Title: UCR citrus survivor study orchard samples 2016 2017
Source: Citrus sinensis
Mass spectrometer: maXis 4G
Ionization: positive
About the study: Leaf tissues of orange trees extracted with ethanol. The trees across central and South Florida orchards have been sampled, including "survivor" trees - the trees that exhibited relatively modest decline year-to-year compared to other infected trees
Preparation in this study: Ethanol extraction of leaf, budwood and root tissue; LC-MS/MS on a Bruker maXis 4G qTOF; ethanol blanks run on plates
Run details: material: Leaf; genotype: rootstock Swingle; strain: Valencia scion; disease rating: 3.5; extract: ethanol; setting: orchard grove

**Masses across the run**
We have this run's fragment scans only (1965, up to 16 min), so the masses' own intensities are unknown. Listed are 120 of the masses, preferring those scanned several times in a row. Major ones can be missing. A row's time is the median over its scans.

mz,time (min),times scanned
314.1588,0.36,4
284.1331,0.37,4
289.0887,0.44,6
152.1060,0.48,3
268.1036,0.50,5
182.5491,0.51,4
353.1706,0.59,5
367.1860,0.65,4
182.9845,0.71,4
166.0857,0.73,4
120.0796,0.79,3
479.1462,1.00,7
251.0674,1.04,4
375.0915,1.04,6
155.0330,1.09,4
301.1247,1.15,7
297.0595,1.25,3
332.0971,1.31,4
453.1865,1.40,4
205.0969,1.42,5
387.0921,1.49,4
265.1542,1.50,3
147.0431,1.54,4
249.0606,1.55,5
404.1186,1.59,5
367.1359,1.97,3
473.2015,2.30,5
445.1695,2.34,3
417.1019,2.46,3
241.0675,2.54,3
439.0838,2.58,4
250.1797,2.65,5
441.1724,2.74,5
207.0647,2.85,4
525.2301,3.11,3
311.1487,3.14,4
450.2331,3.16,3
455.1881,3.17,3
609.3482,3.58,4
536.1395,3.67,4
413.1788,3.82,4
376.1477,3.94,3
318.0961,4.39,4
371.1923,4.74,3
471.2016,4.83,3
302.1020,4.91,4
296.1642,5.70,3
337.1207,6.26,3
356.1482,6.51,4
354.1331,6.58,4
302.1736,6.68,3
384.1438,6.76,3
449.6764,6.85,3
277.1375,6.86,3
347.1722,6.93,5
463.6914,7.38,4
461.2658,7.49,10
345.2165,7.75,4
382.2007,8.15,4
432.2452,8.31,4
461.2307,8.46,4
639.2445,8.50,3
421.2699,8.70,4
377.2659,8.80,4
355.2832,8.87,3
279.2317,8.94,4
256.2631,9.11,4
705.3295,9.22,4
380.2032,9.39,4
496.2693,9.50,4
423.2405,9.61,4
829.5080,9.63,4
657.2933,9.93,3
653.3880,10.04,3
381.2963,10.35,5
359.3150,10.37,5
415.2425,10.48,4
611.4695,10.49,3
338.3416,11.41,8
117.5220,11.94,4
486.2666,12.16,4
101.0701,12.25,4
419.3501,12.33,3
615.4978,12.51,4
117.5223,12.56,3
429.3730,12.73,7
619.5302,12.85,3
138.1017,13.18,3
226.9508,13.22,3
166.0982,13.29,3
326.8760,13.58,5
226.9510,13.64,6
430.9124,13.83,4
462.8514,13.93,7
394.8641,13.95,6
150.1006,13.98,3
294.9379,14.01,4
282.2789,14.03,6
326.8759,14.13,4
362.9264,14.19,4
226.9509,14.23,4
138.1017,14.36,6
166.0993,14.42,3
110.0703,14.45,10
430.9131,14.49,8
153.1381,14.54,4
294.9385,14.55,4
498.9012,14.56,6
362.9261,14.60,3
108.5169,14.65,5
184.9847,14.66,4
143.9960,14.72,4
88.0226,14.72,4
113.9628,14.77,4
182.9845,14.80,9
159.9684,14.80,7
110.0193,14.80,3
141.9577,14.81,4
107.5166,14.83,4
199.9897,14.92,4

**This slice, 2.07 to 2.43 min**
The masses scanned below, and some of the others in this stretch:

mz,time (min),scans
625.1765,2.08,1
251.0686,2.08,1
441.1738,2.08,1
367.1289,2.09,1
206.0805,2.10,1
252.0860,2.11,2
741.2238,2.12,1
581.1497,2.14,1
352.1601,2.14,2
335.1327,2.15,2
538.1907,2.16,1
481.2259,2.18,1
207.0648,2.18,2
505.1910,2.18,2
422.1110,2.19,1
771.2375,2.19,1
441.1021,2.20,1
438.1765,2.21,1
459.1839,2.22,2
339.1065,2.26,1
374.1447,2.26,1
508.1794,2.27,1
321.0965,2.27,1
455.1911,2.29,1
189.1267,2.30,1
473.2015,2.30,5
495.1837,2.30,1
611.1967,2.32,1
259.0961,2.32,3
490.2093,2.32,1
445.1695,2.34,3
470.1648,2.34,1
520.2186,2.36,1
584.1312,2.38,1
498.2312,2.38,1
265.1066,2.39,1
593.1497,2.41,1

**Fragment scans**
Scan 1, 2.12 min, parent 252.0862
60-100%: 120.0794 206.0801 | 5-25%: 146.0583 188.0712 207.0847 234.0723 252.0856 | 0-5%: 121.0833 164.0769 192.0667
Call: Likely n-carboxyacetyl-d-phenylalanine, O=C(O)CC(=O)NC(Cc1ccccc1)C(=O)O (C12H13NO5, [M+H]+). (p = 0.73). Likely class: Carboxylic acids and derivatives.
Annotated peaks: 120.0794: C8H10N+ phenylalanine immonium; 188.0712: C11H10NO2+ loss of CH2O2 + H2O; 206.0801: C11H12NO3+ loss of CH2O2; 252.0856: C12H14NO5+ (precursor)
Structure candidates for C12H13NO5 [M+H]+, most likely first: 73% n-carboxyacetyl-d-phenylalanine, O=C(O)CC(=O)NC(Cc1ccccc1)C(=O)O; 27% something else

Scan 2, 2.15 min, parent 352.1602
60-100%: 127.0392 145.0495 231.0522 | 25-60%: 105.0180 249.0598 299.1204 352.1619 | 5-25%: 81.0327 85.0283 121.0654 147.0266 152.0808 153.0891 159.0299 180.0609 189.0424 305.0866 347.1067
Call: The ion is C14H26NO9+. This scan alone may not settle the call. (p = 0.97).
Annotated peaks: 81.0327: C5H5O+; 85.0283: C4H5O2+; 105.0180: C3H5O4+; 121.0654: C8H9O+; 127.0392: C6H7O3+; 145.0495: C6H9O4+; 159.0299: C6H7O5+; 249.0598: C9H13O8+; 352.1619: C14H26NO9+ (precursor)

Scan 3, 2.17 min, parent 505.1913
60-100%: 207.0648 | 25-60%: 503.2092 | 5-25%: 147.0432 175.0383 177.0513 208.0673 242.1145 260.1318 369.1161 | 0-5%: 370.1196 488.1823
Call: [M+H]+ of C22H32O13; a weak lead is COc1cc(C=CC(=O)OCC2OC(OCC(O)C(C)(O)CO)C(O)C(O)C2O)cc(OC)c1O or something close to it. (p = 0.51).
Annotated peaks: 147.0432: C9H7O2+; 175.0383: C10H7O3+; 207.0648: C11H11O4+; 369.1161: C17H21O9+
Structure candidates for C22H32O13 [M+H]+, most likely first: 25% COc1cc(C=CC(=O)OCC2OC(OCC(O)C(C)(O)CO)C(O)C(O)C2O)cc(OC)c1O; 10% COc1cc(C=CC(=O)OCC2OC(OCC(C)(O)C(O)CO)C(O)C(O)C2O)cc(OC)c1O; 65% something else

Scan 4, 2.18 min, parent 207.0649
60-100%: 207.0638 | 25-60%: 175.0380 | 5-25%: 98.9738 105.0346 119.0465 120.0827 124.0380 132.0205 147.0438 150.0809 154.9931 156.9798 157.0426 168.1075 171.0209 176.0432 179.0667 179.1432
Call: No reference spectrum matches. No confident formula. Neutral losses: CH4O to 175.0380, C2H4O2 to 147.0438.

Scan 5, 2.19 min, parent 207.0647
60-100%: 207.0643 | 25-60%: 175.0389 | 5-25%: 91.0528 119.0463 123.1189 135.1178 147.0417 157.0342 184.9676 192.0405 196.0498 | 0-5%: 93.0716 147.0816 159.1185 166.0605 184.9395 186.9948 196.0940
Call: The ion is C11H11O4+. May be an in-source fragment.

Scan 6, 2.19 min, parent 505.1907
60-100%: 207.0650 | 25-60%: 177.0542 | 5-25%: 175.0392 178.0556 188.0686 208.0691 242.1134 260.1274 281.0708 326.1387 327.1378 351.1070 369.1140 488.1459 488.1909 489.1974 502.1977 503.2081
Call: [M+H]+ of C22H32O13; a weak lead is COc1cc(C=CC(=O)OCC2OC(OCC(O)C(C)(O)CO)C(O)C(O)C2O)cc(OC)c1O or something close to it. (p = 0.50).
Annotated peaks: 175.0392: C10H7O3+; 177.0542: C10H9O3+; 207.0650: C11H11O4+
Structure candidates for C22H32O13 [M+H]+, most likely first: 25% COc1cc(C=CC(=O)OCC2OC(OCC(O)C(C)(O)CO)C(O)C(O)C2O)cc(OC)c1O; 9% COc1cc(C=CC(=O)OCC2OC(OCC(C)(O)C(O)CO)C(O)C(O)C2O)cc(OC)c1O; 66% something else

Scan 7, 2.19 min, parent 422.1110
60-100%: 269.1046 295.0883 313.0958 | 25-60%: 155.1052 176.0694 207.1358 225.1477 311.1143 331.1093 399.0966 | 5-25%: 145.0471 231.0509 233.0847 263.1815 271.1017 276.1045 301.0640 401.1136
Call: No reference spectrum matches. Formula candidates: C19H21ClN3O6+ 0.21.

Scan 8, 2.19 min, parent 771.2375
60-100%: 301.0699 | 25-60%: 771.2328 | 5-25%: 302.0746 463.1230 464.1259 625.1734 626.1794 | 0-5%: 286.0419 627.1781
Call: [M+H]+ of C34H42O20; a weak lead is COc1ccc(-c2cc(=O)c3c(O)cc(OC4OC(COC5OC(C)C(O)C(O)C5O)C(OC5OC(CO)C(O)C(O)C5O)C(O)C4O)cc3o2)cc1O or something close to it. (p = 0.50). Likely class: Flavonoids.
Annotated peaks: 301.0699: C16H13O6+; 463.1230: C22H23O11+; 625.1734: C28H33O16+; 771.2328: C34H43O20+ (precursor)

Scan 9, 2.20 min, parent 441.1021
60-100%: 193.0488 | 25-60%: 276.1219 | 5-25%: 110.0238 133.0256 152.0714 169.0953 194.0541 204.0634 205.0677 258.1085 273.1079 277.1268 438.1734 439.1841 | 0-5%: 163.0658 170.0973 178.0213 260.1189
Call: Likely formula C19H20O12 ([M+H]+, ion C19H21O12+). This scan alone may not settle the call. (p = 0.84).
Annotated peaks: 193.0488: C10H9O4+

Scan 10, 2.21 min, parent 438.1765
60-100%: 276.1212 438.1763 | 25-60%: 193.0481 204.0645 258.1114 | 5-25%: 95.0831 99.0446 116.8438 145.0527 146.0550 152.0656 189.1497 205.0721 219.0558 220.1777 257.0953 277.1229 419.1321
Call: Likely formula C21H27NO9 ([M+H]+, ion C21H28NO9+). This scan alone may not settle the call. (p = 0.82).
Annotated peaks: 99.0446: C5H7O2+; 189.1497: C10H21O3+; 193.0481: C10H9O4+; 204.0645: C11H10NO3+; 205.0721: C8H13O6+; 257.0953: C19H13O+; 258.1114: C15H16NO3+; 276.1212: C15H18NO4+; 438.1763: C21H28NO9+ (precursor)

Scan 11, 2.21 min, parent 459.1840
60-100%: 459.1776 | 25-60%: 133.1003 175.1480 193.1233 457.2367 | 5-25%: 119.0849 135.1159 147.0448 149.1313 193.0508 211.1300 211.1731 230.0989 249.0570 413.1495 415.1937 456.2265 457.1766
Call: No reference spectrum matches. No confident formula. Neutral losses: CO2 to 415.1937.

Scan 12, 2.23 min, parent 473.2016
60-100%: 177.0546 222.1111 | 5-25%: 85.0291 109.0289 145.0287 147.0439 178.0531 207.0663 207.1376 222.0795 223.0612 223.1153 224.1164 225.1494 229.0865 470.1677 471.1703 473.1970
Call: Best ion formula, uncertain: C22H33O11+. This scan alone may not settle the call. (p = 0.87).
Annotated peaks: 85.0291: C4H5O2+; 109.0289: C6H5O2+; 145.0287: C9H5O2+; 147.0439: C9H7O2+; 177.0546: C10H9O3+; 207.0663: C11H11O4+; 207.1376: C13H19O2+; 223.0612: C11H11O5+; 225.1494: C13H21O3+; 229.0865: C14H13O3+; 473.1970: C22H33O11+ (precursor)

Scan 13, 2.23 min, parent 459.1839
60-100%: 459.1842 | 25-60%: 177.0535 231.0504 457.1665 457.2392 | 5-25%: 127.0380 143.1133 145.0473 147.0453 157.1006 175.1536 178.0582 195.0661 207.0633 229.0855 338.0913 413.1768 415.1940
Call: Best ion formula, uncertain: C18H31N6O4S2+. This ion alone may not settle the call. (p = 0.67).
Annotated peaks: 127.0380: C6H7O3+; 157.1006: C12H13+; 175.1536: C7H19N4O+; 338.0913: C13H16N5O4S+; 413.1768: C17H29N6O2S2+ loss of CH2O2; 415.1940: C17H31N6O2S2+ loss of CO2; 459.1842: C18H31N6O4S2+ (precursor)

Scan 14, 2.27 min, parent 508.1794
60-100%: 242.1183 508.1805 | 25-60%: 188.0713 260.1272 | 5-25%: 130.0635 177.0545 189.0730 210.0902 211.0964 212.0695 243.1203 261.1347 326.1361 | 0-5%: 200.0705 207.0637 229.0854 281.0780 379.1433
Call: Likely formula C24H29NO11 ([M+H]+, ion C24H30NO11+). (p = 0.89).
Annotated peaks: 130.0635: C9H8N+; 177.0545: C10H9O3+; 188.0713: C11H10NO2+; 200.0705: C12H10NO2+; 207.0637: C11H11O4+; 210.0902: C14H12NO+; 211.0964: C11H15O4+; 212.0695: C13H10NO2+; 242.1183: C15H16NO2+; 260.1272: C15H18NO3+; 261.1347: C12H21O6+; 281.0780: C17H13O4+; 508.1805: C24H30NO11+ (precursor)

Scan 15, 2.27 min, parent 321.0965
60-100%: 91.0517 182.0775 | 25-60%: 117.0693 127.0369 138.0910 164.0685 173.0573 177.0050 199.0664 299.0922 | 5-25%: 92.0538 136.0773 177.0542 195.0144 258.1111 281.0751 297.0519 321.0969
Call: The ion is C16H17O7+. This ion alone may not settle the call. Some main peaks are unassigned, so the spectrum may be mixed.

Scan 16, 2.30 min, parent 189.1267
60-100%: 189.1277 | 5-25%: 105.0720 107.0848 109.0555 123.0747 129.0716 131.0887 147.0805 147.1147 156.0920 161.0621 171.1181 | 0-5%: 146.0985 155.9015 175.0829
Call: Best ion formula, uncertain: C13H17O+.

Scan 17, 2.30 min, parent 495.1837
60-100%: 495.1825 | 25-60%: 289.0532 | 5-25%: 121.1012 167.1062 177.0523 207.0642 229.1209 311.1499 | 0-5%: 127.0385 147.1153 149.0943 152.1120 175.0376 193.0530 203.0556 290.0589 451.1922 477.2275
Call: Likely formula C22H32O11 ([M+Na]+, ion C22H32NaO11+). This scan alone may not settle the call. (p = 0.91).
Annotated peaks: 121.1012: C9H13+; 127.0385: C6H7O3+; 149.0943: C8H14NaO+; 167.1062: C10H15O2+; 177.0523: C8H10NaO3+; 203.0556: C8H11O6+; 311.1499: C16H23O6+; 451.1922: C21H32NaO9+ loss of CO2; 495.1825: C22H32NaO11+ (precursor)

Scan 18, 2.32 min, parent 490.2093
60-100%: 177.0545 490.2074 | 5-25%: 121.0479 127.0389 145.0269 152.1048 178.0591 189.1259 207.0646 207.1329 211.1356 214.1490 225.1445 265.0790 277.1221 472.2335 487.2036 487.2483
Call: Best ion formula, uncertain: C25H32NO9+. This scan alone may not settle the call. (p = 0.72).
Annotated peaks: 127.0389: C6H7O3+; 145.0269: C9H5O2+; 177.0545: C10H9O3+; 189.1259: C13H17O+; 207.0646: C11H11O4+; 277.1221: C19H17O2+; 490.2074: C25H32NO9+ (precursor)
Structure candidates for C25H31NO9 [M+H]+, most likely first: 14% CNCCc1ccc(OC2OC(COC(=O)C=Cc3ccc(O)c(OC)c3)C(O)C(O)C2O)cc1 (in silico); 86% something else

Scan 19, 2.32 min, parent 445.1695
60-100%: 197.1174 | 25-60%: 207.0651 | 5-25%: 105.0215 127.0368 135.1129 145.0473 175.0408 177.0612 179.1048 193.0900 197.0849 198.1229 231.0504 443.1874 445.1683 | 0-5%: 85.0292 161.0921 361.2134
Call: Best ion formula, uncertain: C20H29O11+. (p = 0.79).
Annotated peaks: 85.0292: C4H5O2+; 179.1048: C11H15O2+; 197.1174: C11H17O3+; 207.0651: C11H11O4+; 231.0504: C9H11O7+; 445.1683: C20H29O11+ (precursor)

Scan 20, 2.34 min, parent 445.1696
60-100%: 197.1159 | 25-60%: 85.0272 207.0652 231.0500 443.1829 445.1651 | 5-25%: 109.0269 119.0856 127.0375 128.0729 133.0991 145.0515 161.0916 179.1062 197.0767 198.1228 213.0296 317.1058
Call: Best ion formula, uncertain: C20H29O11+.

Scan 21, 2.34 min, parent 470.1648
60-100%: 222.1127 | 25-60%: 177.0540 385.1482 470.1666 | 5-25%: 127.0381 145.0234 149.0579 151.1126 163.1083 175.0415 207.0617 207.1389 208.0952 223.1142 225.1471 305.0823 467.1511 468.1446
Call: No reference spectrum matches. No confident formula. By mass alone: 151.1126 C10H15O+.

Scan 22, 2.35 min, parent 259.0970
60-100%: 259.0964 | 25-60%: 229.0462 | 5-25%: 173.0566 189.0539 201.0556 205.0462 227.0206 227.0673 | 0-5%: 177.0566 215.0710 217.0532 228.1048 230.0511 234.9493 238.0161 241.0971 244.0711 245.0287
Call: Best ion formula, uncertain: C15H15O4+. May be an in-source fragment.

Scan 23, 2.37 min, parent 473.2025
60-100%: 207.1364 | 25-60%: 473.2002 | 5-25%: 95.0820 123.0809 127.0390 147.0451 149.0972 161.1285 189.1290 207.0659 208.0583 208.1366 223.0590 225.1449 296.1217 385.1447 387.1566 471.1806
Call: Elutes with scan 17, and together they fit one molecule, C22H32O11, as [M+Na]+ there and [M+H]+ here. So this ion is probably C22H33O11+.
Annotated peaks: 123.0809: C8H11O+; 127.0390: C6H7O3+; 147.0451: C9H7O2+; 149.0972: C10H13O+; 207.0659: C11H11O4+; 207.1364: C13H19O2+; 223.0590: C11H11O5+; 473.2002: C22H33O11+ (precursor)

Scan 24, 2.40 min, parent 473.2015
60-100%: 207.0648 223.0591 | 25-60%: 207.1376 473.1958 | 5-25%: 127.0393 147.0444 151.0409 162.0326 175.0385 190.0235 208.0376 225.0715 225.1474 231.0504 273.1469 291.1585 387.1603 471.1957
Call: Elutes with scan 17, and the two masses fit one molecule, C22H32O11, as [M+Na]+ there and [M+H]+ here. That would make the ion C22H33O11+.
Annotated peaks: 127.0393: C6H7O3+; 147.0444: C9H7O2+; 175.0385: C10H7O3+; 207.0648: C11H11O4+; 207.1376: C13H19O2+; 223.0591: C11H11O5+; 225.1474: C13H21O3+; 231.0504: C9H11O7+; 273.1469: C17H21O3+; 291.1585: C17H23O4+; 473.1958: C22H33O11+ (precursor)

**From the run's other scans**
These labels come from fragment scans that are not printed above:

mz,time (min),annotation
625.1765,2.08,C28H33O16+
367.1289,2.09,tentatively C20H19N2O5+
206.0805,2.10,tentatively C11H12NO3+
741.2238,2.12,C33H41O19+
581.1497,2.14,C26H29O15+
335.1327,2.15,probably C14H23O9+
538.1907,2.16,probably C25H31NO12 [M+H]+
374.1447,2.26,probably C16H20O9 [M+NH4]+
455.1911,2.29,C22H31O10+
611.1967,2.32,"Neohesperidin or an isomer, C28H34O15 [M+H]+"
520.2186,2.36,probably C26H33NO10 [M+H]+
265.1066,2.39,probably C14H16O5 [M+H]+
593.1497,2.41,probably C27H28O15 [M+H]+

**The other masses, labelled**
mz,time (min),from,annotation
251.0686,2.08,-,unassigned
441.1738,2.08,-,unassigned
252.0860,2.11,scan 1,"likely n-carboxyacetyl-d-phenylalanine, C12H13NO5 [M+H]+"
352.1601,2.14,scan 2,probably C14H26NO9+
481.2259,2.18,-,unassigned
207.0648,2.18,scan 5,probably C11H11O4+
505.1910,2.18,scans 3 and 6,"tentatively COc1cc(C=CC(=O)OCC2OC(OCC(O)C(C)(O)CO)C(O)C(O)C2O)cc(OC)c1O or an isomer, C22H32O13 [M+H]+"
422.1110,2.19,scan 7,unassigned
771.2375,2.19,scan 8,"tentatively COc1ccc(-c2cc(=O)c3c(O)cc(OC4OC(COC5OC(C)C(O)C(O)C5O)C(OC5OC(CO)C(O)C(O)C5O)C(O)C4O)cc3o2)cc1O or an isomer, C34H42O20 [M+H]+"
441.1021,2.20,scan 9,probably C19H20O12 [M+H]+
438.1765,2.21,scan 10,probably C21H27NO9 [M+H]+
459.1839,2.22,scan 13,tentatively C18H31N6O4S2+
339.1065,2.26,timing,probably [M+H-H2O]+ of the molecule that gives 374.1447 (C16H20O9)
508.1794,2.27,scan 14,probably C24H29NO11 [M+H]+
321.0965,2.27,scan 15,probably C16H17O7+ (the spectrum may be mixed)
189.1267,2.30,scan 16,tentatively C13H17O+
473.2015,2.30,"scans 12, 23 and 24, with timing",probably [M+H]+ of the molecule that gives 495.1837 (C22H32O11)
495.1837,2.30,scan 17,probably C22H32O11 [M+Na]+
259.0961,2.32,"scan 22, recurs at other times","tentatively C15H15O4+ (perhaps background, or a peak's tail)"
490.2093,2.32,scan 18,tentatively C25H32NO9+
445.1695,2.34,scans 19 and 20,tentatively C20H29O11+
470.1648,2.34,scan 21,unassigned
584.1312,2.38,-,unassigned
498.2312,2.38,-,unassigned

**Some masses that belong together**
- At 2.26 min, 2 masses probably come from one molecule, C16H20O9: 374.1447 [M+NH4]+ and 339.1065 [M+H-H2O]+.
- At 2.30 min, 2 masses probably come from one molecule, C22H32O11: 495.1837 [M+Na]+ and 473.2015 [M+H]+.